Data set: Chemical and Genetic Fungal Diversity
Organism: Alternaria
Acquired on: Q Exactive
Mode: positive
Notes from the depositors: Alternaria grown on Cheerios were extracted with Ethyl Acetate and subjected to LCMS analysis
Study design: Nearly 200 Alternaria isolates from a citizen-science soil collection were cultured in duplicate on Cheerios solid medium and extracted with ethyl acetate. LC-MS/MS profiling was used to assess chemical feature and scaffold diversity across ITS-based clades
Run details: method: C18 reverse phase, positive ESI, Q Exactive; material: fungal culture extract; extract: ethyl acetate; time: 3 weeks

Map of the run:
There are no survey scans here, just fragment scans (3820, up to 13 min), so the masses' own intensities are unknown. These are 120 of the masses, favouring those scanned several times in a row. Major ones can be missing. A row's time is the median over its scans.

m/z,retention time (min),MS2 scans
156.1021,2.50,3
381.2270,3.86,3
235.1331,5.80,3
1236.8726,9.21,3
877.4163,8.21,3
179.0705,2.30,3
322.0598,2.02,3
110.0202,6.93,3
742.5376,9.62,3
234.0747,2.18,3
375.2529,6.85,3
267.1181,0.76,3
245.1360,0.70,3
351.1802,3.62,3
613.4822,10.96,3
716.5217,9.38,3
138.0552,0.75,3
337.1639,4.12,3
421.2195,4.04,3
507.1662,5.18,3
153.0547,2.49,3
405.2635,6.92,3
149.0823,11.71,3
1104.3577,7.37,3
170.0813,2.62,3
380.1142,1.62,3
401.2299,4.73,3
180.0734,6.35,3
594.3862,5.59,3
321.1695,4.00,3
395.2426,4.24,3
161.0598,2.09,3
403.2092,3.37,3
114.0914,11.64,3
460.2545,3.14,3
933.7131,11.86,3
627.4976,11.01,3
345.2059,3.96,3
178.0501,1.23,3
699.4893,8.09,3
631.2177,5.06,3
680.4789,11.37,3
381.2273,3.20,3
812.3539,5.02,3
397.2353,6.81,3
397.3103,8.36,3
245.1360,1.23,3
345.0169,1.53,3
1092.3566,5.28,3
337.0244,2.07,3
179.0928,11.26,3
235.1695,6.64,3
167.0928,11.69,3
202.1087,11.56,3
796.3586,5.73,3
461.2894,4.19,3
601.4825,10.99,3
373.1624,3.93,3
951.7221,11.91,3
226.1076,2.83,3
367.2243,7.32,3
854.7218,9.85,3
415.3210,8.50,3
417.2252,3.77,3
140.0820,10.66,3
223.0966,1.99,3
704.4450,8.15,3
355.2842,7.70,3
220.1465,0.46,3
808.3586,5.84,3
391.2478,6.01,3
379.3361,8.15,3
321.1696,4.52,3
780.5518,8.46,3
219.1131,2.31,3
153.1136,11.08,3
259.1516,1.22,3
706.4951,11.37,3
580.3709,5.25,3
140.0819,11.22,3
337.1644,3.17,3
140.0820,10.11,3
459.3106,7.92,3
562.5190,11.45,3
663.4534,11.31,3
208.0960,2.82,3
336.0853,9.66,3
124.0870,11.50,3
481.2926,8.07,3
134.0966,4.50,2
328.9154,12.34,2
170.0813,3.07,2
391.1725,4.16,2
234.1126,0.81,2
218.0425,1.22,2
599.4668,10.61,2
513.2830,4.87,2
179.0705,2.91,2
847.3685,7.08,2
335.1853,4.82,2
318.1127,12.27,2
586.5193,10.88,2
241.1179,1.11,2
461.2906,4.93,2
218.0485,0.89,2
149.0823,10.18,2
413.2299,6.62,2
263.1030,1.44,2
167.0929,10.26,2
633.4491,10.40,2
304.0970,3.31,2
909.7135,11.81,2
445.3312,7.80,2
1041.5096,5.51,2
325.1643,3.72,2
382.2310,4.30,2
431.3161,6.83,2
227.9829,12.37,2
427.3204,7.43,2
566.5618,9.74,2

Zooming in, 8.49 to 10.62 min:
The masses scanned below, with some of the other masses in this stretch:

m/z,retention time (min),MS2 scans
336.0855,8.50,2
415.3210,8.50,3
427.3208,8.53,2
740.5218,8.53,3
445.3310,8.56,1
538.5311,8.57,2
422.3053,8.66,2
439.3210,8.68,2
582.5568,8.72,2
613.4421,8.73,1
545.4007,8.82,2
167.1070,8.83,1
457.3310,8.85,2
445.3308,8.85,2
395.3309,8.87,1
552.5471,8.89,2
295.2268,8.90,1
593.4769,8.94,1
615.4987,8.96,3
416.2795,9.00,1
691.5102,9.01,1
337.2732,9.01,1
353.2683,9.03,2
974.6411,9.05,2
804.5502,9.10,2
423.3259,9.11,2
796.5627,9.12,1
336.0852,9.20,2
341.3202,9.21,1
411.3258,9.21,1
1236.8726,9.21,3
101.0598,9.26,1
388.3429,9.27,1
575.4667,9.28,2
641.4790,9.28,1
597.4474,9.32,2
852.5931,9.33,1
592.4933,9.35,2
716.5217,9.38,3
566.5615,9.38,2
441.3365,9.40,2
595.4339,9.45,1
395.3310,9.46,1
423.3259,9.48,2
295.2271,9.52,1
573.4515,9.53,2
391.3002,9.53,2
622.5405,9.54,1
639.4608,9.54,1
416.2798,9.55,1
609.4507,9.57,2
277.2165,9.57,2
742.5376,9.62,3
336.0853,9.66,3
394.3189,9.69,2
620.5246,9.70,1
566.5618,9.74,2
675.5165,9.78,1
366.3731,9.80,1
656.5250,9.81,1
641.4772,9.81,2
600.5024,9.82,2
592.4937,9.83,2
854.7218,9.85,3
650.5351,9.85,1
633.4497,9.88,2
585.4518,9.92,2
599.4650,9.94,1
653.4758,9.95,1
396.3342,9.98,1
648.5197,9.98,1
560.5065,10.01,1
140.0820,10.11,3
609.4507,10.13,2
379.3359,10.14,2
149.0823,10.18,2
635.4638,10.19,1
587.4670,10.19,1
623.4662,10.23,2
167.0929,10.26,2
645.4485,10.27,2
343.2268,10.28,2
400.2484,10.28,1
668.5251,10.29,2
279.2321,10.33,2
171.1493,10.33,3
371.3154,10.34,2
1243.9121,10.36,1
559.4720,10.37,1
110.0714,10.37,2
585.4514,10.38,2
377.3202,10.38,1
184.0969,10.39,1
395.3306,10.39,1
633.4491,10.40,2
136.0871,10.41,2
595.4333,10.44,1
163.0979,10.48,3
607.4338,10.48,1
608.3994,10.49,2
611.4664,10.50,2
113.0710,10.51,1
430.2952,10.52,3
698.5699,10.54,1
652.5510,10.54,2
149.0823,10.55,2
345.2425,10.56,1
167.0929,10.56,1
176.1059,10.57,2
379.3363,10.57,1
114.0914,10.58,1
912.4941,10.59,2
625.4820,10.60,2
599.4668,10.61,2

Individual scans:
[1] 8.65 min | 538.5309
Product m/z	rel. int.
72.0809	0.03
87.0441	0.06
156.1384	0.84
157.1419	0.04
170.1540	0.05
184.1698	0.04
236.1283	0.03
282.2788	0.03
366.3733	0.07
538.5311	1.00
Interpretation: Ion C33H68N3O2+, likely [M+H]+ of C33H67N3O2; structure open. Class: Fatty Acyls.
Annotated peaks: 87.0441 C4H7O2+; 156.1384 C9H18NO+; 170.1540 C10H20NO+; 184.1698 C11H22NO+; 366.3733 C24H48NO+; 538.5311 C33H68N3O2+ (precursor)

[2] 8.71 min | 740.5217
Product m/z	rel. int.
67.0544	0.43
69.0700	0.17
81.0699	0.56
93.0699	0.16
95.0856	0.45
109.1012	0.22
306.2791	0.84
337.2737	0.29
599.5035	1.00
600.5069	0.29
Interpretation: phosphatidylethanolamine; PE 36:4; C41H74NO8P; [M+H]+.
Annotated peaks: 67.0544 C5H7+; 69.0700 C5H9+; 81.0699 C6H9+; 93.0699 C7H9+; 95.0856 C7H11+; 109.1012 C8H13+; 306.2791 C20H36NO+; 337.2737 C21H37O3+; 599.5035 C39H67O4+

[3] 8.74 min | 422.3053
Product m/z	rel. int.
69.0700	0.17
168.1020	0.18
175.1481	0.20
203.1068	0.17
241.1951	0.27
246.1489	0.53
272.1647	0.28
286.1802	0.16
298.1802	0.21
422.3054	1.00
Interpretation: Ion formula probably C28H40NO2+.
Annotated peaks: 69.0700 C5H9+; 168.1020 C9H14NO2+; 175.1481 C13H19+; 203.1068 C13H15O2+; 241.1951 C18H25+; 246.1489 C15H20NO2+; 272.1647 C17H22NO2+; 286.1802 C18H24NO2+; 298.1802 C19H24NO2+; 422.3054 C28H40NO2+ (precursor)

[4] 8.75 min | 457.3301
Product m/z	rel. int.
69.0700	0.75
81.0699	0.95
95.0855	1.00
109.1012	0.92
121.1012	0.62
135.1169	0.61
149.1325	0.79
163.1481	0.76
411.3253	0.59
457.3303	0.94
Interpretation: The ion is C29H45O4+. Class: Prenol lipids.
Annotated peaks: 69.0700 C5H9+; 81.0699 C6H9+; 95.0855 C7H11+; 109.1012 C8H13+; 121.1012 C9H13+; 135.1169 C10H15+; 149.1325 C11H17+; 163.1481 C12H19+; 411.3253 C28H43O2+; 457.3303 C29H45O4+ (precursor)

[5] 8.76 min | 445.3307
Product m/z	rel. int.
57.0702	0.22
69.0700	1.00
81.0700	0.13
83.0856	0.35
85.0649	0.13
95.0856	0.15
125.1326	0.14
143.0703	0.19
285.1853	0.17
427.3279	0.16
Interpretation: The ion is C28H45O4+.
Annotated peaks: 57.0702 C4H9+; 69.0700 C5H9+; 81.0700 C6H9+; 83.0856 C6H11+; 85.0649 C5H9O+; 95.0856 C7H11+; 125.1326 C9H17+; 143.0703 C7H11O3+; 285.1853 C19H25O2+
Candidates for C28H44O4 [M+H]+, with the chance of each: 0.08 CC(C)C(C)C=CC(C)C1CCC2C1(C)CCC1C23OOC2(CC(O)CCC12C)C1OC13; 0.03 CC(C)C(C)C=CC(C)C1CCC2C1(C)CCC1C23OOC2(C=C3O)CC(O)CCC12C; 0.89 none of these

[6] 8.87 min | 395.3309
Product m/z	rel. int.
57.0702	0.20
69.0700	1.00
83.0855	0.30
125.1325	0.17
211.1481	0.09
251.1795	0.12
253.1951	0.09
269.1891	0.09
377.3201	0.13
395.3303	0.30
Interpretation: The ion is C28H43O+. Class: Steroids and steroid derivatives.
Annotated peaks: 57.0702 C4H9+; 69.0700 C5H9+; 83.0855 C6H11+; 125.1325 C9H17+; 211.1481 C16H19+; 251.1795 C19H23+; 253.1951 C19H25+; 269.1891 C19H25O+; 377.3201 C28H41+; 395.3303 C28H43O+ (precursor)

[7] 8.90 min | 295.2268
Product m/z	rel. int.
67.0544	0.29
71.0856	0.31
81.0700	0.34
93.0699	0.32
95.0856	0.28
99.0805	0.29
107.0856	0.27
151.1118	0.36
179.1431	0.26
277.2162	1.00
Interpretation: The ion is C18H31O3+. Class: Fatty Acyls. Possibly formed in the source.
Annotated peaks: 67.0544 C5H7+; 71.0856 C5H11+; 81.0700 C6H9+; 93.0699 C7H9+; 95.0856 C7H11+; 99.0805 C6H11O+; 107.0856 C8H11+; 151.1118 C10H15O+; 179.1431 C12H19O+; 277.2162 C18H29O2+

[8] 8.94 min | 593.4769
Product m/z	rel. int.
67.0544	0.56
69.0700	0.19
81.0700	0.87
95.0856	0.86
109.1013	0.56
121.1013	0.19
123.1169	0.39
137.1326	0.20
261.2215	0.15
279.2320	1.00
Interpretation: The ion is C36H65O6+.
Annotated peaks: 67.0544 C5H7+; 69.0700 C5H9+; 81.0700 C6H9+; 95.0856 C7H11+; 109.1013 C8H13+; 121.1013 C9H13+; 123.1169 C9H15+; 137.1326 C10H17+; 261.2215 C18H29O+; 279.2320 C18H31O2+

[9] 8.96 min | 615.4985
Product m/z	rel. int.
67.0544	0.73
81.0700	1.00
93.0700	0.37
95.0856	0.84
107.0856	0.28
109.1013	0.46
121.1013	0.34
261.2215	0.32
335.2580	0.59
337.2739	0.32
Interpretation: The ion is C39H67O5+.
Annotated peaks: 67.0544 C5H7+; 81.0700 C6H9+; 93.0700 C7H9+; 95.0856 C7H11+; 107.0856 C8H11+; 109.1013 C8H13+; 121.1013 C9H13+; 261.2215 C18H29O+; 335.2580 C21H35O3+; 337.2739 C21H37O3+

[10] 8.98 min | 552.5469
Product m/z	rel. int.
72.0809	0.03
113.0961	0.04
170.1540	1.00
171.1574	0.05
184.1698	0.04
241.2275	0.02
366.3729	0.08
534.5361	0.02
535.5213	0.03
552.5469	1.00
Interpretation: Ion C34H70N3O2+, likely [M+H]+ of C34H69N3O2; structure open. Class: Fatty Acyls.
Annotated peaks: 113.0961 C7H13O+; 170.1540 C10H20NO+; 366.3729 C24H48NO+; 552.5469 C34H70N3O2+ (precursor)
Candidates for C34H69N3O2 [M+H]+, with the chance of each: 0.12 CCCCCCCCCCCCCCCCCCCC(=O)NCCCCNCCCNC(=O)CCCCCC (in silico); 0.88 none of these

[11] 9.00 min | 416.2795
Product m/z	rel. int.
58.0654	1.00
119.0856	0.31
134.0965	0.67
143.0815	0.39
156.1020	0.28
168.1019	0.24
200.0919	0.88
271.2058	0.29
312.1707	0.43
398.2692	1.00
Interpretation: Ion C25H38NO4+, likely [M+H]+ of C25H37NO4; structure open.
Annotated peaks: 58.0654 C3H8N+; 119.0856 C9H11+; 134.0965 C9H12N+; 156.1020 C8H14NO2+; 168.1019 C9H14NO2+; 200.0919 C9H14NO4+; 271.2058 C19H27O+; 398.2692 C25H36NO3+
Candidates for C25H37NO4 [M+H]+, with the chance of each: 0.27 CC1CC(C)C2C(C=CC(C3(C)OC3C)C2C(=O)C2=C(O)C(C(C)C)N(C)C2=O)C1; 0.73 none of these

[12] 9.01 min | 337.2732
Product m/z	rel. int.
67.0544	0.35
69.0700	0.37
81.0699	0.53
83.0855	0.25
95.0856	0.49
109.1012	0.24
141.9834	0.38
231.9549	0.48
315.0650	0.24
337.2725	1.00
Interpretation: The ion is C21H37O3+. Possibly formed in the source.
Annotated peaks: 67.0544 C5H7+; 69.0700 C5H9+; 81.0699 C6H9+; 83.0855 C6H11+; 95.0856 C7H11+; 109.1012 C8H13+; 337.2725 C21H37O3+ (precursor)

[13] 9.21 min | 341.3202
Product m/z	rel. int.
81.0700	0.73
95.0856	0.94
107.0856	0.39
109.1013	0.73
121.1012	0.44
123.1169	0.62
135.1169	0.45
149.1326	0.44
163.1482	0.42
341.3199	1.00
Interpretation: The ion is C25H41+.
Annotated peaks: 81.0700 C6H9+; 95.0856 C7H11+; 107.0856 C8H11+; 109.1013 C8H13+; 121.1012 C9H13+; 123.1169 C9H15+; 135.1169 C10H15+; 149.1326 C11H17+; 163.1482 C12H19+; 341.3199 C25H41+ (precursor)

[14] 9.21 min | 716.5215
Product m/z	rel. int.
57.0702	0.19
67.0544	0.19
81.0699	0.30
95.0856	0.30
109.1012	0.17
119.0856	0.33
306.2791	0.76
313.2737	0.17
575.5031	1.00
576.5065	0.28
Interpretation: Level 3: PE 34:2 | C39H74NO8P | [M+H]+. Only the total of carbons and double bonds is known.
Annotated peaks: 57.0702 C4H9+; 67.0544 C5H7+; 81.0699 C6H9+; 95.0856 C7H11+; 109.1012 C8H13+; 119.0856 C9H11+; 306.2791 C20H36NO+; 313.2737 C19H37O3+; 575.5031 C37H67O4+

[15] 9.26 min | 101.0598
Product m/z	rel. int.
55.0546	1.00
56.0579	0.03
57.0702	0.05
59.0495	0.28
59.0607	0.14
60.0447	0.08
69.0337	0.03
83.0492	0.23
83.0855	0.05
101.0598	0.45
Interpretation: [M+H]+, C5H8O2, O=C1CCCCO1, 5-valerolactone [level 2]. Class: Lactones.
Annotated peaks: 55.0546 C4H7+; 59.0495 C3H7O+; 83.0492 C5H7O+; 101.0598 C5H9O2+ (precursor)

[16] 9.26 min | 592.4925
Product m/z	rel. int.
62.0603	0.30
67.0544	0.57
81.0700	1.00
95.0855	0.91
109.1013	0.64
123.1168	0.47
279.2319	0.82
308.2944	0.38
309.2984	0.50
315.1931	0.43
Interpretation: The ion is C36H66NO5+.
Annotated peaks: 67.0544 C5H7+; 81.0700 C6H9+; 95.0855 C7H11+; 109.1013 C8H13+; 123.1168 C9H15+; 279.2319 C18H31O2+; 308.2944 C20H38NO+

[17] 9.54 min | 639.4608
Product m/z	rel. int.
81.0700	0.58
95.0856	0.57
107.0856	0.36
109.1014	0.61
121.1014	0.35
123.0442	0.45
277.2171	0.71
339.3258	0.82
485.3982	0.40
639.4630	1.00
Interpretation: Ion formula probably C40H63O6+. A better scan would help confirm this.
Annotated peaks: 81.0700 C6H9+; 95.0856 C7H11+; 107.0856 C8H11+; 109.1014 C8H13+; 121.1014 C9H13+; 123.0442 C7H7O2+; 277.2171 C18H29O2+; 339.3258 C22H43O2+; 485.3982 C32H53O3+; 639.4630 C40H63O6+ (precursor)

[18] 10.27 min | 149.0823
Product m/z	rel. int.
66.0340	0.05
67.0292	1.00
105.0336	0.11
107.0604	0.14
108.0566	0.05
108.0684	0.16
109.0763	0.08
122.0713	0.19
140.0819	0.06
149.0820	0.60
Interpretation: The ion is C7H9N4+.
Annotated peaks: 66.0340 C4H4N+; 67.0292 C3H3N2+; 107.0604 C6H7N2+; 108.0566 C5H6N3+; 108.0684 C6H8N2+•; 109.0763 C6H9N2+; 122.0713 C6H8N3+; 149.0820 C7H9N4+ (precursor)

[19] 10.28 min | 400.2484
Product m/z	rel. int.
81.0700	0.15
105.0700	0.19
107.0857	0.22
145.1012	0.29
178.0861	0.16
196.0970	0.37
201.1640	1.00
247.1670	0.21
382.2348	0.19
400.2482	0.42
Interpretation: Tentative: Altersetin (C24H33NO4, [M+H]+), CC=CC=CC1C=CC2CC(C)CCC2C1(C)C(O)=C1C(=O)C(C(C)O)N=C1O, or a close isomer. Ambiguous: CC=CC=CC1C=CC2CC(C)CCC2C1(C)C(=O)c1c(O)[nH]c(C(C)O)c1O fits too. Class: Pyrrolines.
Annotated peaks: 81.0700 C6H9+; 105.0700 C8H9+; 107.0857 C8H11+; 145.1012 C11H13+; 178.0861 C10H12NO2+; 196.0970 C10H14NO3+; 201.1640 C15H21+; 400.2482 C24H34NO4+ (precursor)

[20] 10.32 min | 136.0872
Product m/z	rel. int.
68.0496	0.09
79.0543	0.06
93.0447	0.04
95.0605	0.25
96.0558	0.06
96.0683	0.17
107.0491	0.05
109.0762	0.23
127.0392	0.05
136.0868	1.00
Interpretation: The ion is C7H10N3+.
Annotated peaks: 68.0496 C4H6N+; 79.0543 C6H7+; 93.0447 C5H5N2+; 95.0605 C5H7N2+; 96.0558 C4H6N3+; 109.0762 C6H9N2+; 136.0868 C7H10N3+ (precursor)

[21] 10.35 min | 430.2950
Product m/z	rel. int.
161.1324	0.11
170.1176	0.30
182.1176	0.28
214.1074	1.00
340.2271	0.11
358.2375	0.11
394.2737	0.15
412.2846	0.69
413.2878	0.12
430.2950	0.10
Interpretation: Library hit: CCC(C)c1c(O)c(C(=O)C2C3C(C)CC(C)CC3C=CC2C2(C)OC2C)c(O)n1C; C26H39NO4; [M+H]+.
Annotated peaks: 161.1324 C12H17+; 170.1176 C9H16NO2+ from *c1c(O)c(C(C)CC)n(C)c1O; 182.1176 C10H16NO2+; 214.1074 C10H16NO4+; 340.2271 C22H30NO2+; 358.2375 C22H32NO3+ from *C1C=CC2CC(C)CC(C)C2C1C(=O)c1c(O)c(C(C)CC)n(C)c1O; 394.2737 C26H36NO2+; 412.2846 C26H38NO3+; 430.2950 C26H40NO4+ (precursor)

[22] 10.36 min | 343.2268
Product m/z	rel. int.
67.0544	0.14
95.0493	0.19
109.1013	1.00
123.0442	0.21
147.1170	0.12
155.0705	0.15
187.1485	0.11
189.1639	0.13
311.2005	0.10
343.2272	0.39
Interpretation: The ion is C22H31O3+. Class: Prenol lipids.
Annotated peaks: 67.0544 C5H7+; 95.0493 C6H7O+; 109.1013 C8H13+; 123.0442 C7H7O2+; 147.1170 C11H15+; 155.0705 C8H11O3+; 187.1485 C14H19+; 189.1639 C14H21+; 311.2005 C21H27O2+; 343.2272 C22H31O3+ (precursor)

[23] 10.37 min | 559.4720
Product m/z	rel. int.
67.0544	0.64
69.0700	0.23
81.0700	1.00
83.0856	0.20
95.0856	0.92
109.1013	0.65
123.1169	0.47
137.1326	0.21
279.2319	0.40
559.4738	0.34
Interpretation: Ion formula probably C36H63O4+.
Annotated peaks: 67.0544 C5H7+; 69.0700 C5H9+; 81.0700 C6H9+; 83.0856 C6H11+; 95.0856 C7H11+; 109.1013 C8H13+; 123.1169 C9H15+; 137.1326 C10H17+; 279.2319 C18H31O2+; 559.4738 C36H63O4+ (precursor)

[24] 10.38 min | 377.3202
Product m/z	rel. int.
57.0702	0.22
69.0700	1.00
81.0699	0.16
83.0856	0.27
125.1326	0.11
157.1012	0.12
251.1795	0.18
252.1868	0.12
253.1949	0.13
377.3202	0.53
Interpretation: The ion is C28H41+. Class: Steroids and steroid derivatives.
Annotated peaks: 57.0702 C4H9+; 69.0700 C5H9+; 81.0699 C6H9+; 83.0856 C6H11+; 125.1326 C9H17+; 157.1012 C12H13+; 251.1795 C19H23+; 252.1868 C19H24+•; 253.1949 C19H25+; 377.3202 C28H41+ (precursor)

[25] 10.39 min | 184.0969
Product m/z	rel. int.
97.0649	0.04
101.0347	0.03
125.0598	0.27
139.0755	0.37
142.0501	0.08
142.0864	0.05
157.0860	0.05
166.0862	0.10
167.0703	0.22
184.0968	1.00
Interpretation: Ion C9H14NO3+, likely [M+H]+ of C9H13NO3; structure open.
Annotated peaks: 97.0649 C6H9O+; 125.0598 C7H9O2+; 139.0755 C8H11O2+; 142.0501 C6H8NO3+; 142.0864 C7H12NO2+; 157.0860 C8H13O3+; 166.0862 C9H12NO2+; 167.0703 C9H11O3+; 184.0968 C9H14NO3+ (precursor)
Candidates for C9H13NO3 [M+H]+, with the chance of each: 0.15 3-Aipta, CC(=O)C1=C(O)C(C(C)C)NC1=O; 0.85 none of these

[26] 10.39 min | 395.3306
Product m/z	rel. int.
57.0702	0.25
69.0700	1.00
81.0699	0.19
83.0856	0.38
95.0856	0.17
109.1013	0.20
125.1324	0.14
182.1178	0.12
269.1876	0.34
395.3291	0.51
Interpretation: The ion is C28H43O+.
Annotated peaks: 57.0702 C4H9+; 69.0700 C5H9+; 81.0699 C6H9+; 83.0856 C6H11+; 95.0856 C7H11+; 109.1013 C8H13+; 125.1324 C9H17+; 395.3291 C28H43O+ (precursor)

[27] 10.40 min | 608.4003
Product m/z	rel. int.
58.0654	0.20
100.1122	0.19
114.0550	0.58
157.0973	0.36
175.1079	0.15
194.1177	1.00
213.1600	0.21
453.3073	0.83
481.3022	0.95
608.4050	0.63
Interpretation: Ion C31H54N5O7+, likely [M+H]+ of C31H53N5O7; structure open. Class: Peptidomimetics.
Annotated peaks: 58.0654 C3H8N+; 100.1122 C6H14N+; 114.0550 C5H8NO2+; 157.0973 C7H13N2O2+; 175.1079 C7H15N2O3+; 194.1177 C11H16NO2+; 213.1600 C11H21N2O2+; 453.3073 C23H41N4O5+; 481.3022 C24H41N4O6+; 608.4050 C31H54N5O7+ (precursor)
Candidates for C31H53N5O7 [M+H]+, with the chance of each: 0.07 CCC(C)C1NC(=O)C2CCCN2C(=O)C(C(C)CC)OC(=O)CCNC(=O)C(C)N(C)C(=O)C(C(C)CC)N(C)C1=O; 0.06 CCC(C)C1N=C(O)C2CCCN2C(=O)C(CC(C)C)OC(=O)CCN=C(O)C(C)N(C)C(=O)C(C(C)CC)N(C)C1=O; 0.87 none of these

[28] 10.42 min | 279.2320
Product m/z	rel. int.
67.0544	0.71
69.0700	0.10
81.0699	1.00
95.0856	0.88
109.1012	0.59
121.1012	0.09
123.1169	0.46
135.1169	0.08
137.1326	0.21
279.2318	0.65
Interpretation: The ion is C18H31O2+.
Annotated peaks: 67.0544 C5H7+; 69.0700 C5H9+; 81.0699 C6H9+; 95.0856 C7H11+; 109.1012 C8H13+; 121.1012 C9H13+; 123.1169 C9H15+; 135.1169 C10H15+; 137.1326 C10H17+; 279.2318 C18H31O2+ (precursor)

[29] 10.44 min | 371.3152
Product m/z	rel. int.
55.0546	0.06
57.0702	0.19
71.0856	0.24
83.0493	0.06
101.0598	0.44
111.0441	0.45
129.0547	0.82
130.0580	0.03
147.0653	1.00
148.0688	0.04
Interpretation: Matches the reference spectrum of Di(2-ethylhexyl) adipate. Formula C22H42O4, ion [M+H]+, structure CCCCC(CC)COC(=O)CCCCC(=O)OCC(CC)CCCC.
Annotated peaks: 55.0546 C4H7+; 57.0702 C4H9+ from *CCCC; 71.0856 C5H11+; 101.0598 C5H9O2+; 111.0441 C6H7O2+; 129.0547 C6H9O3+; 147.0653 C6H11O4+

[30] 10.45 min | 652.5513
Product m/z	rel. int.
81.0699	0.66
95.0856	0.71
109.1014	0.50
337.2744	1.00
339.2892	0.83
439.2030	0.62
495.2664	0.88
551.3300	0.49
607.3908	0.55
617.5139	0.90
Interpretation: The ion is C39H74NO6+.
Annotated peaks: 81.0699 C6H9+; 95.0856 C7H11+; 109.1014 C8H13+; 337.2744 C21H37O3+; 339.2892 C21H39O3+; 617.5139 C39H69O5+

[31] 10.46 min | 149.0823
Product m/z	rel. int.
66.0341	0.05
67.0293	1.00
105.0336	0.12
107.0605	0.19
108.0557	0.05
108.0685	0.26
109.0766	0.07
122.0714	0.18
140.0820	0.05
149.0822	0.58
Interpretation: The ion is C7H9N4+.
Annotated peaks: 66.0341 C4H4N+; 67.0293 C3H3N2+; 107.0605 C6H7N2+; 108.0557 C5H6N3+; 108.0685 C6H8N2+•; 109.0766 C6H9N2+; 122.0714 C6H8N3+; 149.0822 C7H9N4+ (precursor)

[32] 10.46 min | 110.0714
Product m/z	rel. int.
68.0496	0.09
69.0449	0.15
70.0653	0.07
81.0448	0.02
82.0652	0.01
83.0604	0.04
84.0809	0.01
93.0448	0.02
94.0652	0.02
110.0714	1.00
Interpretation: The ion is C5H8N3+.
Annotated peaks: 68.0496 C4H6N+; 69.0449 C3H5N2+; 70.0653 C4H8N+; 81.0448 C4H5N2+; 83.0604 C4H7N2+; 93.0448 C5H5N2+; 110.0714 C5H8N3+ (precursor)

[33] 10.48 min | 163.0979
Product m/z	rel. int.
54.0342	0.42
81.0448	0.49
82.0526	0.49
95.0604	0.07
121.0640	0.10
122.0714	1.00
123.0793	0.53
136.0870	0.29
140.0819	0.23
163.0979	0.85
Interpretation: The ion is C8H11N4+.
Annotated peaks: 54.0342 C3H4N+; 81.0448 C4H5N2+; 95.0604 C5H7N2+; 122.0714 C6H8N3+; 123.0793 C6H9N3+•; 136.0870 C7H10N3+; 163.0979 C8H11N4+ (precursor)

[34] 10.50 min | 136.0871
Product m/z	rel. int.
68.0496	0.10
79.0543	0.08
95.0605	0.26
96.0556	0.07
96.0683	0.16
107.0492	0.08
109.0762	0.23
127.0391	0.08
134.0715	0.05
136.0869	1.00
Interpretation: The ion is C7H10N3+.
Annotated peaks: 68.0496 C4H6N+; 79.0543 C6H7+; 95.0605 C5H7N2+; 96.0556 C4H6N3+; 109.0762 C6H9N2+; 136.0869 C7H10N3+ (precursor)

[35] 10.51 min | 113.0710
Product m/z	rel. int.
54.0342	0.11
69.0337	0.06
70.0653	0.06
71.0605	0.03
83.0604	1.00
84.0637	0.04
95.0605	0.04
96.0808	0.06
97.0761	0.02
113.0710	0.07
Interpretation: The ion is C5H9N2O+.
Annotated peaks: 54.0342 C3H4N+; 69.0337 C4H5O+; 70.0653 C4H8N+; 83.0604 C4H7N2+; 113.0710 C5H9N2O+ (precursor)

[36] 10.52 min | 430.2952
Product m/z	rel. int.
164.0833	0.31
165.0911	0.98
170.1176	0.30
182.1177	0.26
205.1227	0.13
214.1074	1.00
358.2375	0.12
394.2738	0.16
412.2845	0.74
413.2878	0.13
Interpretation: [M+H]+ of C26H39NO4; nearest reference CCC(C)c1c(O)c(C(=O)C2C3C(C)CC(C)CC3C=CC2C2(C)OC2C)c(O)n1C, or a close isomer.
Annotated peaks: 170.1176 C9H16NO2+; 182.1177 C10H16NO2+; 214.1074 C10H16NO4+; 358.2375 C22H32NO3+; 394.2738 C26H36NO2+; 412.2845 C26H38NO3+

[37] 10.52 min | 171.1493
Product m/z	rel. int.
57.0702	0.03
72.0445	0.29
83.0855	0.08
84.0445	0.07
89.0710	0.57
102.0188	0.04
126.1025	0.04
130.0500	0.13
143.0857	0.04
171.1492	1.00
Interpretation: Ion C9H19N2O+, likely [M+H]+ of C9H18N2O; structure open.
Annotated peaks: 57.0702 C4H9+; 72.0445 C3H6NO+; 83.0855 C6H11+; 84.0445 C4H6NO+; 89.0710 C3H9N2O+; 171.1492 C9H19N2O+ (precursor)
Candidates for C9H18N2O [M+H]+, with the chance of each: 0.14 3-Cyclohexyl-1,1-dimethylurea, CN(C)C(=O)NC1CCCCC1; 0.86 none of these

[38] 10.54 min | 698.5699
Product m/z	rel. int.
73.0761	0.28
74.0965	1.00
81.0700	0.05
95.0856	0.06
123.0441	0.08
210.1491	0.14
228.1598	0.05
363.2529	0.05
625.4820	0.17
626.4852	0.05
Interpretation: By mass alone: 123.0441 C7H7O2+, 95.0856 C7H11+, 74.0965 C4H12N+, 73.0761 C3H9N2+. Formula: undetermined. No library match.

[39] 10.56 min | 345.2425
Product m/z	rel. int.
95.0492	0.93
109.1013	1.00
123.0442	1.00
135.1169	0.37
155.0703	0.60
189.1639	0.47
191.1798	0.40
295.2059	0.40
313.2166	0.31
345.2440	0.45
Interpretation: The ion is C22H33O3+. Class: Prenol lipids.
Annotated peaks: 95.0492 C6H7O+; 109.1013 C8H13+; 123.0442 C7H7O2+; 135.1169 C10H15+; 155.0703 C8H11O3+; 189.1639 C14H21+; 191.1798 C14H23+; 295.2059 C21H27O+; 313.2166 C21H29O2+; 345.2440 C22H33O3+ (precursor)

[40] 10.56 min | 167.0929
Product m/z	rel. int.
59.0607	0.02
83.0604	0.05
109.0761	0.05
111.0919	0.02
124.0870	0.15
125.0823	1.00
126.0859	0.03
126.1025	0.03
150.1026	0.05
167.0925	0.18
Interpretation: Ion C7H11N4O+, likely [M+H]+ of C7H10N4O; structure open. Class: Organonitrogen compounds.
Annotated peaks: 83.0604 C4H7N2+; 109.0761 C6H9N2+; 124.0870 C6H10N3+; 125.0823 C5H9N4+; 167.0925 C7H11N4O+ (precursor)
Candidates for C7H10N4O [M+H]+, with the chance of each: 0.06 CC(=O)Nc1nc(C)nc(C)n1 (in silico); 0.05 CC(=O)Nc1nnc(C)c(C)n1 (in silico); 0.04 N-[6-(methylamino)pyrimidin-4-yl]acetamide, CNc1cc(NC(C)=O)ncn1; 0.85 none of these

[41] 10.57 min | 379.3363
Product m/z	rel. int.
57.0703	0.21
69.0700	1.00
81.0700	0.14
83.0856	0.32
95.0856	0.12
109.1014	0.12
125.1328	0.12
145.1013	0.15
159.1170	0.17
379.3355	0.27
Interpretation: The ion is C28H43+. Class: Steroids and steroid derivatives.
Annotated peaks: 57.0703 C4H9+; 69.0700 C5H9+; 81.0700 C6H9+; 83.0856 C6H11+; 95.0856 C7H11+; 109.1014 C8H13+; 125.1328 C9H17+; 145.1013 C11H13+; 159.1170 C12H15+; 379.3355 C28H43+ (precursor)
Candidates, with the chance of each: 0.26 Ergosterol, CC(C)C(C)C=CC(C)C1CCC2C3=CC=C4CC(O)CCC4(C)C3CCC21C as [M+H-H2O]+; 0.08 CC(C)C(C)C=CC(C)C1CCC2C3C(O)C=C4CC(O)CCC4(C)C3CCC12C as [M+H-2H2O]+; 0.04 CC1=C(C=CC2=CCCC3(C)C2CCC3C(C)C=CC(C)C(C)C)CC(O)CC1 as [M+H-H2O]+; 0.03 ergosta-7,22-diene-3beta,6beta-diol, CC(C)C(C)C=CC(C)C1CCC2C3=CC(O)C4CC(O)CCC4(C)C3CCC21C as [M+H-2H2O]+; 0.59 none of these

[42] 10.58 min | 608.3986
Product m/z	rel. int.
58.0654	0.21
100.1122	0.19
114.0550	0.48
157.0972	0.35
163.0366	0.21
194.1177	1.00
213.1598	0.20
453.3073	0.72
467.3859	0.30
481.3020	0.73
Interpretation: Ion C31H54N5O7+, likely [M+H]+ of C31H53N5O7; structure open.
Annotated peaks: 58.0654 C3H8N+; 100.1122 C6H14N+; 114.0550 C5H8NO2+; 157.0972 C7H13N2O2+; 194.1177 C11H16NO2+; 213.1598 C11H21N2O2+; 453.3073 C23H41N4O5+; 467.3859 C27H51N2O4+; 481.3020 C24H41N4O6+
Candidates for C31H53N5O7 [M+H]+, with the chance of each: 0.07 CCC(C)C1NC(=O)C2CCCN2C(=O)C(C(C)CC)OC(=O)CCNC(=O)C(C)N(C)C(=O)C(C(C)CC)N(C)C1=O; 0.06 CCC(C)C1N=C(O)C2CCCN2C(=O)C(CC(C)C)OC(=O)CCN=C(O)C(C)N(C)C(=O)C(C(C)CC)N(C)C1=O; 0.87 none of these

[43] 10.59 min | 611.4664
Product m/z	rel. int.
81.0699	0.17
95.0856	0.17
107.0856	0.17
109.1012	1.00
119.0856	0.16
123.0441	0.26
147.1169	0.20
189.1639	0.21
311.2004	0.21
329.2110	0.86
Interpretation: Ion formula probably C39H63O5+. Another ion of the same compound would help confirm this.
Annotated peaks: 81.0699 C6H9+; 95.0856 C7H11+; 107.0856 C8H11+; 109.1012 C8H13+; 119.0856 C9H11+; 123.0441 C7H7O2+; 147.1169 C11H15+; 189.1639 C14H21+; 311.2004 C21H27O2+; 329.2110 C21H29O3+

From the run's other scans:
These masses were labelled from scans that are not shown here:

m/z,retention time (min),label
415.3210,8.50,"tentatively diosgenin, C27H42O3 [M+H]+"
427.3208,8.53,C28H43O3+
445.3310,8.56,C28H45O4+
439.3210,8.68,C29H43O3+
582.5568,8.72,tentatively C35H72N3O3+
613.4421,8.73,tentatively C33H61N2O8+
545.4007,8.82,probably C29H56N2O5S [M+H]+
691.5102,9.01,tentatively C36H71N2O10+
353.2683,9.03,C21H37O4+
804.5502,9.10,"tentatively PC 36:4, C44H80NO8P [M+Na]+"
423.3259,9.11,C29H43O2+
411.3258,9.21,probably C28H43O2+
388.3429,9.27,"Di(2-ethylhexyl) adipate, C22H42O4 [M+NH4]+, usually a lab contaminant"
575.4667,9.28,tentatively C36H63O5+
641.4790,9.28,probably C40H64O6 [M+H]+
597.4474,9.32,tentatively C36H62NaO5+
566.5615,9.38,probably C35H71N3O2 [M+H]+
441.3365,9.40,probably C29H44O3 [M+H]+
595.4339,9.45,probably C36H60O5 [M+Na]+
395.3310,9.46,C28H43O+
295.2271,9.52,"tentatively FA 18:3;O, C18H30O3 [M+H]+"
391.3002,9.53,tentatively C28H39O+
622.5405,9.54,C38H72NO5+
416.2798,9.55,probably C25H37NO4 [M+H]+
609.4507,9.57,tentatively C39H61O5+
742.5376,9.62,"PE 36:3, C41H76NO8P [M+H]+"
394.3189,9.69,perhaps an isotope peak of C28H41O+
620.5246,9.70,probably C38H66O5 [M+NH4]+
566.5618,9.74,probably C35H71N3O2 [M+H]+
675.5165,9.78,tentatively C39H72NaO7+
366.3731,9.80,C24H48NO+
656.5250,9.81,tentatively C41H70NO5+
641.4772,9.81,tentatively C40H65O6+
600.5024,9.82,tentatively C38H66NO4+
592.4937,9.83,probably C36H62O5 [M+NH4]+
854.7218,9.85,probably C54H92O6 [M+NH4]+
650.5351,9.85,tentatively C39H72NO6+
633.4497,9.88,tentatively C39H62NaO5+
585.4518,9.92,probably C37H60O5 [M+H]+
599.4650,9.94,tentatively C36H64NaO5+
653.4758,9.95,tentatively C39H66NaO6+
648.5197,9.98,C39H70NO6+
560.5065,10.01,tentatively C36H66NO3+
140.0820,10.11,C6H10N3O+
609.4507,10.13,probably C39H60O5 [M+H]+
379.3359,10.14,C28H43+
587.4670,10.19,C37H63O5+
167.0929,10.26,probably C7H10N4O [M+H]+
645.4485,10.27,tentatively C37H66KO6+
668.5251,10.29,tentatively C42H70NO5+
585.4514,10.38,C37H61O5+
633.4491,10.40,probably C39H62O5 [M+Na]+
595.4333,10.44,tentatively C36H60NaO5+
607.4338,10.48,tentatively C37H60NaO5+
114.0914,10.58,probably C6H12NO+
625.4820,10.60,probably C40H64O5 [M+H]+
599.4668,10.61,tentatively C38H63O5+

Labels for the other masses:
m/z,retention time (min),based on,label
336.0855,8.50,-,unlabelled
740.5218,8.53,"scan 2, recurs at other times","PE 36:4, C41H74NO8P [M+H]+ (perhaps background, or a peak's tail)"
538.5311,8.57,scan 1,probably C33H67N3O2 [M+H]+
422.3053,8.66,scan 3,tentatively C28H40NO2+
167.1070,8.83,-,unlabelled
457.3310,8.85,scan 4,C29H45O4+
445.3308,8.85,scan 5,C28H45O4+
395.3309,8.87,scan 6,C28H43O+
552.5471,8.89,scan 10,probably C34H69N3O2 [M+H]+
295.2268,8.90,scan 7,C18H31O3+
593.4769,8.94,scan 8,C36H65O6+
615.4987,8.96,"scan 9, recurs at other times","C39H67O5+ (perhaps background, or a peak's tail)"
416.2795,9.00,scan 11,probably C25H37NO4 [M+H]+
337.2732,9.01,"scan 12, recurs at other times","C21H37O3+ (perhaps background, or a peak's tail)"
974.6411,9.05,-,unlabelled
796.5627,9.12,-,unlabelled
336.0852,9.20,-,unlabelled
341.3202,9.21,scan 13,C25H41+
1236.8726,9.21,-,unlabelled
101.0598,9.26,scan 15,"putatively 5-valerolactone, C5H8O2 [M+H]+"
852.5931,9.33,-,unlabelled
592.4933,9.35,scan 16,C36H66NO5+
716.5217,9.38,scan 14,"PE 34:2, C39H74NO8P [M+H]+"
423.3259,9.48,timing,probably [M+H-H2O]+ of the molecule that gives 441.3365 (C29H44O3)
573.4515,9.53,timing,probably [M+H]+ of the molecule that gives 595.4339 (C36H60O5)
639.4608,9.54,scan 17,tentatively C40H63O6+
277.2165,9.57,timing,probably [M+H-H2O]+ of the molecule that gives 295.2271 (tentatively FA 18:3;O)
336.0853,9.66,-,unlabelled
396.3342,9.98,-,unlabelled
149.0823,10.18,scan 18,C7H9N4+
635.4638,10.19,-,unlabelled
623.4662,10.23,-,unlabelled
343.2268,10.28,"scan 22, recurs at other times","C22H31O3+ (perhaps background, or a peak's tail)"
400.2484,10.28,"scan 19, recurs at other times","tentatively Altersetin or an isomer, C24H33NO4 [M+H]+ (perhaps background, or a peak's tail)"
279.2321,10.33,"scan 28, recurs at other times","C18H31O2+ (perhaps background, or a peak's tail)"
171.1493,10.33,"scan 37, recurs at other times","probably C9H18N2O [M+H]+ (perhaps background, or a peak's tail)"
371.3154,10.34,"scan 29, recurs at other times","putatively Di(2-ethylhexyl) adipate, C22H42O4 [M+H]+, usually a lab contaminant (perhaps background, or a peak's tail)"
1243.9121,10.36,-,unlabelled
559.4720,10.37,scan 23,tentatively C36H63O4+
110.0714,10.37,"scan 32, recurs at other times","C5H8N3+ (perhaps background, or a peak's tail)"
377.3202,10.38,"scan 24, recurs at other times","C28H41+ (perhaps background, or a peak's tail)"
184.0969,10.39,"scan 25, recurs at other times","probably C9H13NO3 [M+H]+ (perhaps background, or a peak's tail)"
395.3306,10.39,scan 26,C28H43O+
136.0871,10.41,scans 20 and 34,C7H10N3+
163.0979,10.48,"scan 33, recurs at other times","C8H11N4+ (perhaps background, or a peak's tail)"
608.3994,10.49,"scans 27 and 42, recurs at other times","probably C31H53N5O7 [M+H]+ (perhaps background, or a peak's tail)"
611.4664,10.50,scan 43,tentatively C39H63O5+
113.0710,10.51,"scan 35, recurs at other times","C5H9N2O+ (perhaps background, or a peak's tail)"
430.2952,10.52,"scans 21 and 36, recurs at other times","putatively CCC(C)c1c(O)c(C(=O)C2C3C(C)CC(C)CC3C=CC2C2(C)OC2C)c(O)n1C, C26H39NO4 [M+H]+ (perhaps background, or a peak's tail)"
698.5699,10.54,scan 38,unlabelled
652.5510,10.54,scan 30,C39H74NO6+
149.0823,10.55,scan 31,C7H9N4+
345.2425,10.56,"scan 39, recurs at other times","C22H33O3+ (perhaps background, or a peak's tail)"
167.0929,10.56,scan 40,probably C7H10N4O [M+H]+
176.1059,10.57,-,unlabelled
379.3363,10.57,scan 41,C28H43+
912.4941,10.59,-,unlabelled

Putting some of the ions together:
- At 9.40 min, 2 masses probably come from one molecule, C29H44O3: 441.3365 [M+H]+ and 423.3259 [M+H-H2O]+.
- At 9.45 min, 2 masses probably come from one molecule, C36H60O5: 595.4339 [M+Na]+ and 573.4515 [M+H]+.
- At 9.52 min, 2 masses probably come from one molecule, tentatively FA 18:3;O (C18H30O3): 295.2271 [M+H]+ and 277.2165 [M+H-H2O]+.